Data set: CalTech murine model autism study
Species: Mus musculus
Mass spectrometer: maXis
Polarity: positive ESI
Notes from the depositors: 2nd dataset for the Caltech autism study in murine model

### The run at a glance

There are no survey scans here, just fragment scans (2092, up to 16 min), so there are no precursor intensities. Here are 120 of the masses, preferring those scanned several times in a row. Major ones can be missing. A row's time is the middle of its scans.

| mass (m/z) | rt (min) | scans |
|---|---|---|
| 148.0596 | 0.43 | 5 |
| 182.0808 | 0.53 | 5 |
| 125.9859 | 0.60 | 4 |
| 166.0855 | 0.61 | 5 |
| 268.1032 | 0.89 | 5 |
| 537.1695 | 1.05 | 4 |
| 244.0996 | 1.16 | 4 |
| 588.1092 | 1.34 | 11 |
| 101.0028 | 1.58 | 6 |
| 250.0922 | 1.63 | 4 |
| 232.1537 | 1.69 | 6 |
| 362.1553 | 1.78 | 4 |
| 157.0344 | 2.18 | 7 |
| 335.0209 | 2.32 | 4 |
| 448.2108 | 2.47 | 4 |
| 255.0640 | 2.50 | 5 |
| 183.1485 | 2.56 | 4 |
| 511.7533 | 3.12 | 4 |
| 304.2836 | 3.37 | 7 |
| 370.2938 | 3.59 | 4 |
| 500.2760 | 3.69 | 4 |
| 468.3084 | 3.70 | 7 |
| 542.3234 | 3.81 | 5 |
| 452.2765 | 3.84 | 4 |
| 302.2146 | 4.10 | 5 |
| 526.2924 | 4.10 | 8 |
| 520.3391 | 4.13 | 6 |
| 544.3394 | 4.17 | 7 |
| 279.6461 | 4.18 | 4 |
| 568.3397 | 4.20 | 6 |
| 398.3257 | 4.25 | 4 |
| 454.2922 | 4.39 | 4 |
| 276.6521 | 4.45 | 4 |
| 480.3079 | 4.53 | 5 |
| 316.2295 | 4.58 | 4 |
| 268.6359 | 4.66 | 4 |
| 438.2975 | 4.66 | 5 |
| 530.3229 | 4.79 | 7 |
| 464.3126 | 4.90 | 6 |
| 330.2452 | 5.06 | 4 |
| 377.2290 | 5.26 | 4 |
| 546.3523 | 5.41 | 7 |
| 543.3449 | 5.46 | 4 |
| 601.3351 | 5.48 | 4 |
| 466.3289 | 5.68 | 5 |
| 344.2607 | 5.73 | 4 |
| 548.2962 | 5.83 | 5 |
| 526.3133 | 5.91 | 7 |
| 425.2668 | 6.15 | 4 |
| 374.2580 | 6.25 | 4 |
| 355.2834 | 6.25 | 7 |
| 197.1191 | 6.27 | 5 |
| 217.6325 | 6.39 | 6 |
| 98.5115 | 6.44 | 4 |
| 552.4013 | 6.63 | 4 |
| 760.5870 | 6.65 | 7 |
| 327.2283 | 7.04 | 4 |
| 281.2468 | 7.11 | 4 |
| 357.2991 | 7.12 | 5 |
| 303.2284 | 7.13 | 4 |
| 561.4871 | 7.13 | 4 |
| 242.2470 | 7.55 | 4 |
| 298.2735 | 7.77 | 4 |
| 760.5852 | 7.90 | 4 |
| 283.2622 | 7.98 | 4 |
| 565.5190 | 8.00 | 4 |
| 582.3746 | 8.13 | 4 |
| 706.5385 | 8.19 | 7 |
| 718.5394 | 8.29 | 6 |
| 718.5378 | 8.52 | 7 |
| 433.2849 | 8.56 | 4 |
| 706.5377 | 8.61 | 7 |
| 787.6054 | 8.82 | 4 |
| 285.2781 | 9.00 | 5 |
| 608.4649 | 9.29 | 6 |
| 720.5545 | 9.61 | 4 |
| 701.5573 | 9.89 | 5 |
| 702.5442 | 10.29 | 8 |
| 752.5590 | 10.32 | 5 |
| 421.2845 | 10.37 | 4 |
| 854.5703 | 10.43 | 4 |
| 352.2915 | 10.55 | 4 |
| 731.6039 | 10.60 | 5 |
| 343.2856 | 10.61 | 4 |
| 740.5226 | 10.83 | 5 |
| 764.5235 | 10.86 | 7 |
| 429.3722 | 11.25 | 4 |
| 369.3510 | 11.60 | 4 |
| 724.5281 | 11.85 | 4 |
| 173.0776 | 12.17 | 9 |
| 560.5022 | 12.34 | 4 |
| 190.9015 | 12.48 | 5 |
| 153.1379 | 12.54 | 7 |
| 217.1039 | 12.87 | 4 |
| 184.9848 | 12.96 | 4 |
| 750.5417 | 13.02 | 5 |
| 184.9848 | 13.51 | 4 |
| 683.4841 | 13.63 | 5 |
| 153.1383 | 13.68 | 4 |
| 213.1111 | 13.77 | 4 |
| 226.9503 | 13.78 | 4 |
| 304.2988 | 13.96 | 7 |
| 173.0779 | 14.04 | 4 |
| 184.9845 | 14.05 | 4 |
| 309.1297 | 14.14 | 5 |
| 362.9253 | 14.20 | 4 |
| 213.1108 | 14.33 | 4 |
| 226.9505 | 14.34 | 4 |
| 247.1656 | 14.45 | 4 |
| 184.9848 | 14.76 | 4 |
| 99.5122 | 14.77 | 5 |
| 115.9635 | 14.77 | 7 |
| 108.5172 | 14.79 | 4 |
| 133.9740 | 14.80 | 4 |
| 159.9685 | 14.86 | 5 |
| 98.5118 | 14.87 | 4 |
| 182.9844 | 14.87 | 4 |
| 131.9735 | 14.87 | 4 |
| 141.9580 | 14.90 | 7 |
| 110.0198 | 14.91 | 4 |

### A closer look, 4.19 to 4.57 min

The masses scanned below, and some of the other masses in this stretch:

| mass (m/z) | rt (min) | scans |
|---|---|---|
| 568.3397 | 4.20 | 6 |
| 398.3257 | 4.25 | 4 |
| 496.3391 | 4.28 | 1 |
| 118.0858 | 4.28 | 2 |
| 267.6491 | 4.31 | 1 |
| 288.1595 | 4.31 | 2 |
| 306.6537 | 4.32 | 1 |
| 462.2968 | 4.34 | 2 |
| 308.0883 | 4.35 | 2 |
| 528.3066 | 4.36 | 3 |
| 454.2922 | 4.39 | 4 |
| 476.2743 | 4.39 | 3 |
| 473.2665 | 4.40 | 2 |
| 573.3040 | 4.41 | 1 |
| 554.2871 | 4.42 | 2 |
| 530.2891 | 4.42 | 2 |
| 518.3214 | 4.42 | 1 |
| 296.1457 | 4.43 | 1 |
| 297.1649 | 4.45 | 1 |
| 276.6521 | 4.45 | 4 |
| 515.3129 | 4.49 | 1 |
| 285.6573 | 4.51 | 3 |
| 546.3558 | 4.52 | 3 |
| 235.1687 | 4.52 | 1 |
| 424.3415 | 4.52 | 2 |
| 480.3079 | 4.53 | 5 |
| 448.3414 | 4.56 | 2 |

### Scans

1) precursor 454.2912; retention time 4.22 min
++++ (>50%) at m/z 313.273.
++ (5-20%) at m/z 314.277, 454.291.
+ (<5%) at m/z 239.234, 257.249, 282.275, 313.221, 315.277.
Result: Lipid: LPE 16:0 (C21H44NO7P, [M+H]+). The spectrum gives chain length, not branching or attachment site.
Peaks:
- m/z 313.273 C19H37O3+
- m/z 454.291 C21H45NO7P+ precursor

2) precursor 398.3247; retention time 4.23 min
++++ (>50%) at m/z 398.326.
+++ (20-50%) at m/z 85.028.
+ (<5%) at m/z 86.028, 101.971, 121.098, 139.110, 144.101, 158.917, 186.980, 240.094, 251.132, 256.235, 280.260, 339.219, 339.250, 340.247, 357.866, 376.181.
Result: Level 3: CAR 16:1 | C23H43NO4 | [M+H]+. The chain is known only by its carbons and double bonds.
Peaks:
- m/z 85.028 C4H5O2+
- m/z 144.101 C7H14NO2+
- m/z 340.247 C19H34NO4+
- m/z 398.326 C23H44NO4+ precursor

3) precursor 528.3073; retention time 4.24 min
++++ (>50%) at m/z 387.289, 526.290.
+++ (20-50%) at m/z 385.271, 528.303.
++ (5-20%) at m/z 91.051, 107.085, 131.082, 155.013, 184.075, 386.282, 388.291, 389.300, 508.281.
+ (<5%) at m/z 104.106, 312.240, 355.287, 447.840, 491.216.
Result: Tentative composition C27H47NO7P+. Estimated probability 0.86. Likely class: Glycerophospholipids.
Peaks:
- m/z 104.106 C5H14NO+
- m/z 107.085 C8H11+
- m/z 184.075 C12H10NO+
- m/z 386.282 C21H41NO3P+
- m/z 387.289 C25H39O3+
- m/z 528.303 C27H47NO7P+ precursor

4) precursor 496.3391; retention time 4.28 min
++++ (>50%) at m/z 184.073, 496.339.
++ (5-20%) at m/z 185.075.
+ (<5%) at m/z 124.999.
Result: Ion formula C24H51NO7P+; adduct and structure open. Estimated probability 0.99. Likely class: Glycerophospholipids.
Peaks:
- m/z 124.999 C2H6O4P+
- m/z 184.073 C5H15NO4P+
- m/z 496.339 C24H51NO7P+ precursor

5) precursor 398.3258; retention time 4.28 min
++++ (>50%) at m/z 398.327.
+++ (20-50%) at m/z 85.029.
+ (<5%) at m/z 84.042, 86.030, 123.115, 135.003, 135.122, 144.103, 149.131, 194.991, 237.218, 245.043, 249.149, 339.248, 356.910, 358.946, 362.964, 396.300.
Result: Ion formula C23H44NO4+; adduct and structure open. Estimated probability 0.98. Likely class: Fatty Acyls.
Peaks:
- m/z 85.029 C4H5O2+
- m/z 398.327 C23H44NO4+ precursor

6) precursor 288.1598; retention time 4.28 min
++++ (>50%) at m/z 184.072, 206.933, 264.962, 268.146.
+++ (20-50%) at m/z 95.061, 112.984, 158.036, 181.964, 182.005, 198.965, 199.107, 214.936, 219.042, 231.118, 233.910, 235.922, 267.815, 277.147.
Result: Low-mass fragments fit 95.061 C5H7N2+.

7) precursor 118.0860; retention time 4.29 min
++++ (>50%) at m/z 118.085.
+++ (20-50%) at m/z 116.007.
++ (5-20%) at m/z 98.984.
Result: Ion formula C5H12NO2+; adduct and structure open. This scan alone may not settle the call.

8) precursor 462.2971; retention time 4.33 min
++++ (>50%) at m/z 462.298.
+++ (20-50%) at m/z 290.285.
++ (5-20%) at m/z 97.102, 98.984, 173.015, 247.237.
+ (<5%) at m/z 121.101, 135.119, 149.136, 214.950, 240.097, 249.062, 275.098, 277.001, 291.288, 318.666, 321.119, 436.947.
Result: Low-mass fragments fit 121.101 C9H13+.

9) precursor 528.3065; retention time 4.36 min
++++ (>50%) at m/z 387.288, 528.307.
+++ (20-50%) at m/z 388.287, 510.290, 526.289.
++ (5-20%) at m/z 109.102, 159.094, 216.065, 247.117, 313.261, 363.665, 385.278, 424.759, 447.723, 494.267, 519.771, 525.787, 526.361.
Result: Level 3: LPE 22:5 | C27H46NO7P | [M+H]+.
Peaks:
- m/z 109.102 C8H13+
- m/z 216.065 C12H10NO3+
- m/z 387.288 C25H39O3+
- m/z 494.267 C26H41NO6P+
- m/z 528.307 C27H47NO7P+ precursor

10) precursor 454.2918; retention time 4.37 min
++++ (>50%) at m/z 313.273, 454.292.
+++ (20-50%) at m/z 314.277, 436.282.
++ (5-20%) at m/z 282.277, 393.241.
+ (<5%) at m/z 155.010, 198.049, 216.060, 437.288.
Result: lysophosphatidylethanolamine; LPE 16:0; C21H44NO7P; [M+H]+. Branching and the place of the chain on the backbone are not determined.
Peaks:
- m/z 282.277 C18H36NO+
- m/z 313.273 C19H37O3+
- m/z 436.282 C21H43NO6P+
- m/z 454.292 C21H45NO7P+ precursor

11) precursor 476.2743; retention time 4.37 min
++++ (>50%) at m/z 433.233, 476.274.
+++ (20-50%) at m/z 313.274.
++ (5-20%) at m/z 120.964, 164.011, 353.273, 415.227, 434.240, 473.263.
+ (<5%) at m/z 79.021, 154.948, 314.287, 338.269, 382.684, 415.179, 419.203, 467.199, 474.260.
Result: Comes out with scan 1, and together they fit one molecule, C21H44NO7P, as [M+H]+ there and [M+Na]+ here. Likely the lipid LPE 16:0 (C21H44NO7P, [M+Na]+). Estimated probability 0.75.
Peaks:
- m/z 433.233 C19H39NaO7P+
- m/z 476.274 C21H44NNaO7P+ precursor

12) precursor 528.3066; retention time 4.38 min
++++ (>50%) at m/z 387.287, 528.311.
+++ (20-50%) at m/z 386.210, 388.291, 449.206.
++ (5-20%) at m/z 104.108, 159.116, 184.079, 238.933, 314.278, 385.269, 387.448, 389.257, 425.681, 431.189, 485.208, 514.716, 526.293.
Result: The ion is best explained as C27H47NO7P+.
Peaks:
- m/z 159.116 C12H15+
- m/z 385.269 C18H42O6P+
- m/z 387.287 C25H39O3+
- m/z 528.311 C27H47NO7P+ precursor

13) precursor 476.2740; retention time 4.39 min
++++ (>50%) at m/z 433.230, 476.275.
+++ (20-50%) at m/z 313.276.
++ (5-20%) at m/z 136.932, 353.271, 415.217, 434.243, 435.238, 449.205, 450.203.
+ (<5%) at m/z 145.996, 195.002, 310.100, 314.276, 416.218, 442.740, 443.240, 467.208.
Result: Comes out with scan 1, and together they fit one molecule, C21H44NO7P, as [M+H]+ there and [M+Na]+ here. A weak lead: LPE 16:0, C21H44NO7P, [M+Na]+.

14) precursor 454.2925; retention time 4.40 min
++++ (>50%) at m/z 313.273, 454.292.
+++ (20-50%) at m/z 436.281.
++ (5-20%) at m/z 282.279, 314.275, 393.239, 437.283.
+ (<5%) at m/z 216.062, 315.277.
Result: [M+H]+ of LPE 16:0, C21H44NO7P (rule-based lipid annotation).
Peaks:
- m/z 216.062 C5H15NO6P+
- m/z 282.279 C18H36NO+
- m/z 313.273 C19H37O3+
- m/z 393.239 C19H38O6P+
- m/z 436.281 C21H43NO6P+
- m/z 454.292 C21H45NO7P+ precursor

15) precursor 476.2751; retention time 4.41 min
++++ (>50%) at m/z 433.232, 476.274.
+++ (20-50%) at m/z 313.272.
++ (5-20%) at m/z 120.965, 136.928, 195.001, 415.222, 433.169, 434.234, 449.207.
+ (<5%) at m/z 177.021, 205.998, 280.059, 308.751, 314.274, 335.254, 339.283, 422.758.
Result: Comes out with scan 1, and the two masses fit one molecule, C21H44NO7P, as [M+H]+ there and [M+Na]+ here. Likely the lipid LPE 16:0 (C21H44NO7P, [M+Na]+). Estimated probability 0.75.
Peaks:
- m/z 195.001 C3H9NaO6P+
- m/z 313.272 C19H37O3+
- m/z 335.254 C19H36NaO3+
- m/z 415.222 C19H37NaO6P+
- m/z 433.232 C19H39NaO7P+
- m/z 476.274 C21H44NNaO7P+ precursor

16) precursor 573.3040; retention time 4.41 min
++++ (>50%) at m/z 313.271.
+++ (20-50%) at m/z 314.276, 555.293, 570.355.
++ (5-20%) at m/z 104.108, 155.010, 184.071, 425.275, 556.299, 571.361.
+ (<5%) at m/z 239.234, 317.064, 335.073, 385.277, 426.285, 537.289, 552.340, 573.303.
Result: A weak lead: LPI 16:0, C25H49O12P, [M+H]+. This scan alone may not settle the call. Estimated probability 0.68.
Peaks:
- m/z 155.010 C3H8O5P+
- m/z 313.271 C19H37O3+
- m/z 335.073 C9H20O11P+
- m/z 425.275 C20H41O9+
- m/z 555.293 C25H48O11P+
- m/z 573.303 C25H50O12P+ precursor

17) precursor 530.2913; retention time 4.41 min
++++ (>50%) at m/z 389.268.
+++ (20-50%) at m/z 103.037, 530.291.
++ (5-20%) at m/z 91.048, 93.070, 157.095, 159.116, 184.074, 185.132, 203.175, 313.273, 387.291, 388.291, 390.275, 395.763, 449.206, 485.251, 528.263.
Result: Low-mass fragments fit 159.116 C12H15+, 93.070 C7H9+.

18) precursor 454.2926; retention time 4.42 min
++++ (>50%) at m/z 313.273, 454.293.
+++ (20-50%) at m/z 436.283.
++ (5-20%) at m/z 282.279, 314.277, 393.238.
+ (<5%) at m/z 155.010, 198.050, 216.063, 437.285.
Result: Level 3: LPE 16:0 | C21H44NO7P | [M+H]+.
Peaks:
- m/z 282.279 C18H36NO+
- m/z 313.273 C19H37O3+
- m/z 393.238 C19H38O6P+
- m/z 454.293 C21H45NO7P+ precursor

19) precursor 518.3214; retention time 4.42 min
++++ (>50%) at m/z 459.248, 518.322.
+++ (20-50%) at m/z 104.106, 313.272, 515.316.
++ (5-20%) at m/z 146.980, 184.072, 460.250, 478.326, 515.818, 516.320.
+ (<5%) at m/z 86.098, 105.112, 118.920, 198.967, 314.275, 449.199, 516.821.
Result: Likely the lipid LPC 16:0 (C24H50NO7P, [M+Na]+). Estimated probability 0.88.
Peaks:
- m/z 104.106 C5H14NO+
- m/z 313.272 C19H37O3+
- m/z 459.248 C21H41NaO7P+
- m/z 518.322 C24H50NNaO7P+ precursor

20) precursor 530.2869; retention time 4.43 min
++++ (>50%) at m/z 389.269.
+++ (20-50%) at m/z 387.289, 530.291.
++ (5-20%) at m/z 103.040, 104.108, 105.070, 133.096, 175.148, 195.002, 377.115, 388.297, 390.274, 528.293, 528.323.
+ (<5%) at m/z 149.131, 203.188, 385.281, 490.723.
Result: Tentative composition C26H45NO8P+. Estimated probability 0.83. Likely class: Glycerophospholipids.
Peaks:
- m/z 105.070 C8H9+
- m/z 175.148 C13H19+
- m/z 387.289 C25H39O3+
- m/z 389.269 C24H37O4+
- m/z 530.291 C26H45NO8P+ precursor

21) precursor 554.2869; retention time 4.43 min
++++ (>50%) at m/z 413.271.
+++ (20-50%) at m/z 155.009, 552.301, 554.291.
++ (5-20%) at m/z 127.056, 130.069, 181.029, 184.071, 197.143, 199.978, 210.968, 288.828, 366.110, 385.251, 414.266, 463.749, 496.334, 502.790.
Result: Tentative composition C28H45NO8P+. This ion alone may not settle the call.

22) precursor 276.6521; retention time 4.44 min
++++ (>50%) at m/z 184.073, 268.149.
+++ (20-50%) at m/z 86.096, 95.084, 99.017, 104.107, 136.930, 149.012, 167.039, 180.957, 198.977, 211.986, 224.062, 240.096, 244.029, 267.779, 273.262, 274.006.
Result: Unknown.

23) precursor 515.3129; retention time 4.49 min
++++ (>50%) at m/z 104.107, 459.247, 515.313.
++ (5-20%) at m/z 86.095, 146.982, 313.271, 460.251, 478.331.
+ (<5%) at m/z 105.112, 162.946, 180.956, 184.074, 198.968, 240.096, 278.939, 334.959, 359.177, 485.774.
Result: Precursor loses C4H8 to 459.247. Low-mass fragments fit 104.107 C5H14NO+.

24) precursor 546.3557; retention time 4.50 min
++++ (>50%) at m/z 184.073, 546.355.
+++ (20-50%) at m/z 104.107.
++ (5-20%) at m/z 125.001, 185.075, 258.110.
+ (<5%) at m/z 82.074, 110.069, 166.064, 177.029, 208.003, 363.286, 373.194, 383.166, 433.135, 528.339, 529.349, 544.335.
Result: LPC 20:3, C28H52NO7P, [M+H]+; lysophosphatidylcholine by its class-specific fragments.
Peaks:
- m/z 104.107 C5H14NO+
- m/z 184.073 C5H15NO4P+
- m/z 546.355 C28H53NO7P+ precursor

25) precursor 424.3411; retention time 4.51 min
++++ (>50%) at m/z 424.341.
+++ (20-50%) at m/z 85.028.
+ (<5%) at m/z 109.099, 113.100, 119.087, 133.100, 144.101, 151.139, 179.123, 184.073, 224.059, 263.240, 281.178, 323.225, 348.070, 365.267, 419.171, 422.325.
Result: acylcarnitine; CAR 18:2; C25H45NO4; [M+H]+. Double-bond position and branching are not determined.
Peaks:
- m/z 85.028 C4H5O2+
- m/z 133.100 C10H13+
- m/z 144.101 C7H14NO2+
- m/z 365.267 C22H37O4+
- m/z 424.341 C25H46NO4+ precursor

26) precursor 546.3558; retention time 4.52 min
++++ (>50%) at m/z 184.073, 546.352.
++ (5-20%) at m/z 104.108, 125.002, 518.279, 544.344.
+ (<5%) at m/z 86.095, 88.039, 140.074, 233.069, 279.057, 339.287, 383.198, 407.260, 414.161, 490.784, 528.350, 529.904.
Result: [M+H]+ of LPC 20:3, C28H52NO7P (rule-based lipid annotation).
Peaks:
- m/z 86.095 C5H12N+
- m/z 184.073 C5H15NO4P+
- m/z 339.287 C21H39O3+
- m/z 546.352 C28H53NO7P+ precursor

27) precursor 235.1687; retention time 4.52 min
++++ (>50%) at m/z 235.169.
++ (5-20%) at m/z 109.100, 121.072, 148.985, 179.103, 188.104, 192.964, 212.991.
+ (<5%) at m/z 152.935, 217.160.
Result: Tentative composition C15H23O2+.

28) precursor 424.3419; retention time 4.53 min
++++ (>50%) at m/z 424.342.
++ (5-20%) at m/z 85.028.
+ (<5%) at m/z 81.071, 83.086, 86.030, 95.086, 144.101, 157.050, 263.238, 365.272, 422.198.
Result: Ion formula C25H46NO4+; adduct and structure open. Estimated probability 1.00. Likely class: Fatty Acyls.
Peaks:
- m/z 85.028 C4H5O2+
- m/z 95.086 C7H11+
- m/z 144.101 C7H14NO2+
- m/z 424.342 C25H46NO4+ precursor

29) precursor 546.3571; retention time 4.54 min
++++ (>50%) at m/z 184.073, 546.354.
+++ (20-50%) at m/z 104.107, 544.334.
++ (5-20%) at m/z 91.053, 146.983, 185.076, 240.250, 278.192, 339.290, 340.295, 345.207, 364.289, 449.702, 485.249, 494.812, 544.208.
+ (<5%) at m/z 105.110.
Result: Tentative composition C28H53NO7P+. Estimated probability 0.57. Likely class: Glycerophospholipids.
Peaks:
- m/z 91.053 C7H7+
- m/z 104.107 C5H14NO+
- m/z 146.983 C4H4O4P+
- m/z 184.073 C5H15NO4P+
- m/z 339.290 C21H39O3+
- m/z 546.354 C28H53NO7P+ precursor

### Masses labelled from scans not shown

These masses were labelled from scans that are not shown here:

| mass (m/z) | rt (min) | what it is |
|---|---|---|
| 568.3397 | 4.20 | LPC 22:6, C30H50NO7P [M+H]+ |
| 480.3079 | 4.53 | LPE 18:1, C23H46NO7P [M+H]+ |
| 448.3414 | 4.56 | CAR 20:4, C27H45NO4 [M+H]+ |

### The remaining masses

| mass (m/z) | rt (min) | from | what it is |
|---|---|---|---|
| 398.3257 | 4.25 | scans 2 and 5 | CAR 16:1, C23H43NO4 [M+H]+ |
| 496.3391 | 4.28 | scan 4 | C24H51NO7P+ |
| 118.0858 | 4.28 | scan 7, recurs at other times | probably C5H12NO2+ (perhaps background, or a peak's tail) |
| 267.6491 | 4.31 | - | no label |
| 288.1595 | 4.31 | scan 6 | no label |
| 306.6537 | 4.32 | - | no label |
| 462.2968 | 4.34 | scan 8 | no label |
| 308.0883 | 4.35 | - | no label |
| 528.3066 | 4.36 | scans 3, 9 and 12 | LPE 22:5, C27H46NO7P [M+H]+ |
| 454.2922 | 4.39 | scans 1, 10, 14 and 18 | LPE 16:0, C21H44NO7P [M+H]+ |
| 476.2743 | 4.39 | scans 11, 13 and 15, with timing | probably [M+Na]+ of the molecule that gives 454.2922 (LPE 16:0) |
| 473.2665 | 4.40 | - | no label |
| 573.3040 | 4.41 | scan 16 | tentatively LPI 16:0, C25H49O12P [M+H]+ |
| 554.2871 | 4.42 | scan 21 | tentatively C28H45NO8P+ |
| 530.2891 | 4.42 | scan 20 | tentatively C26H45NO8P+ |
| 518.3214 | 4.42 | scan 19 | likely LPC 16:0, C24H50NO7P [M+Na]+ |
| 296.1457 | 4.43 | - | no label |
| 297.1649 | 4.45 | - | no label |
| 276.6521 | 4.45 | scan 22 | no label |
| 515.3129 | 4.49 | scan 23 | no label |
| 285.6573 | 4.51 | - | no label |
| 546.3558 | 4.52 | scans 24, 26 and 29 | LPC 20:3, C28H52NO7P [M+H]+ |
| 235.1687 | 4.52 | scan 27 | tentatively C15H23O2+ |
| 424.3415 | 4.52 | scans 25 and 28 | CAR 18:2, C25H45NO4 [M+H]+ |

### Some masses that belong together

- At 4.39 min, 2 masses probably come from one molecule, LPE 16:0 (C21H44NO7P): 454.2922 [M+H]+ and 476.2743 [M+Na]+.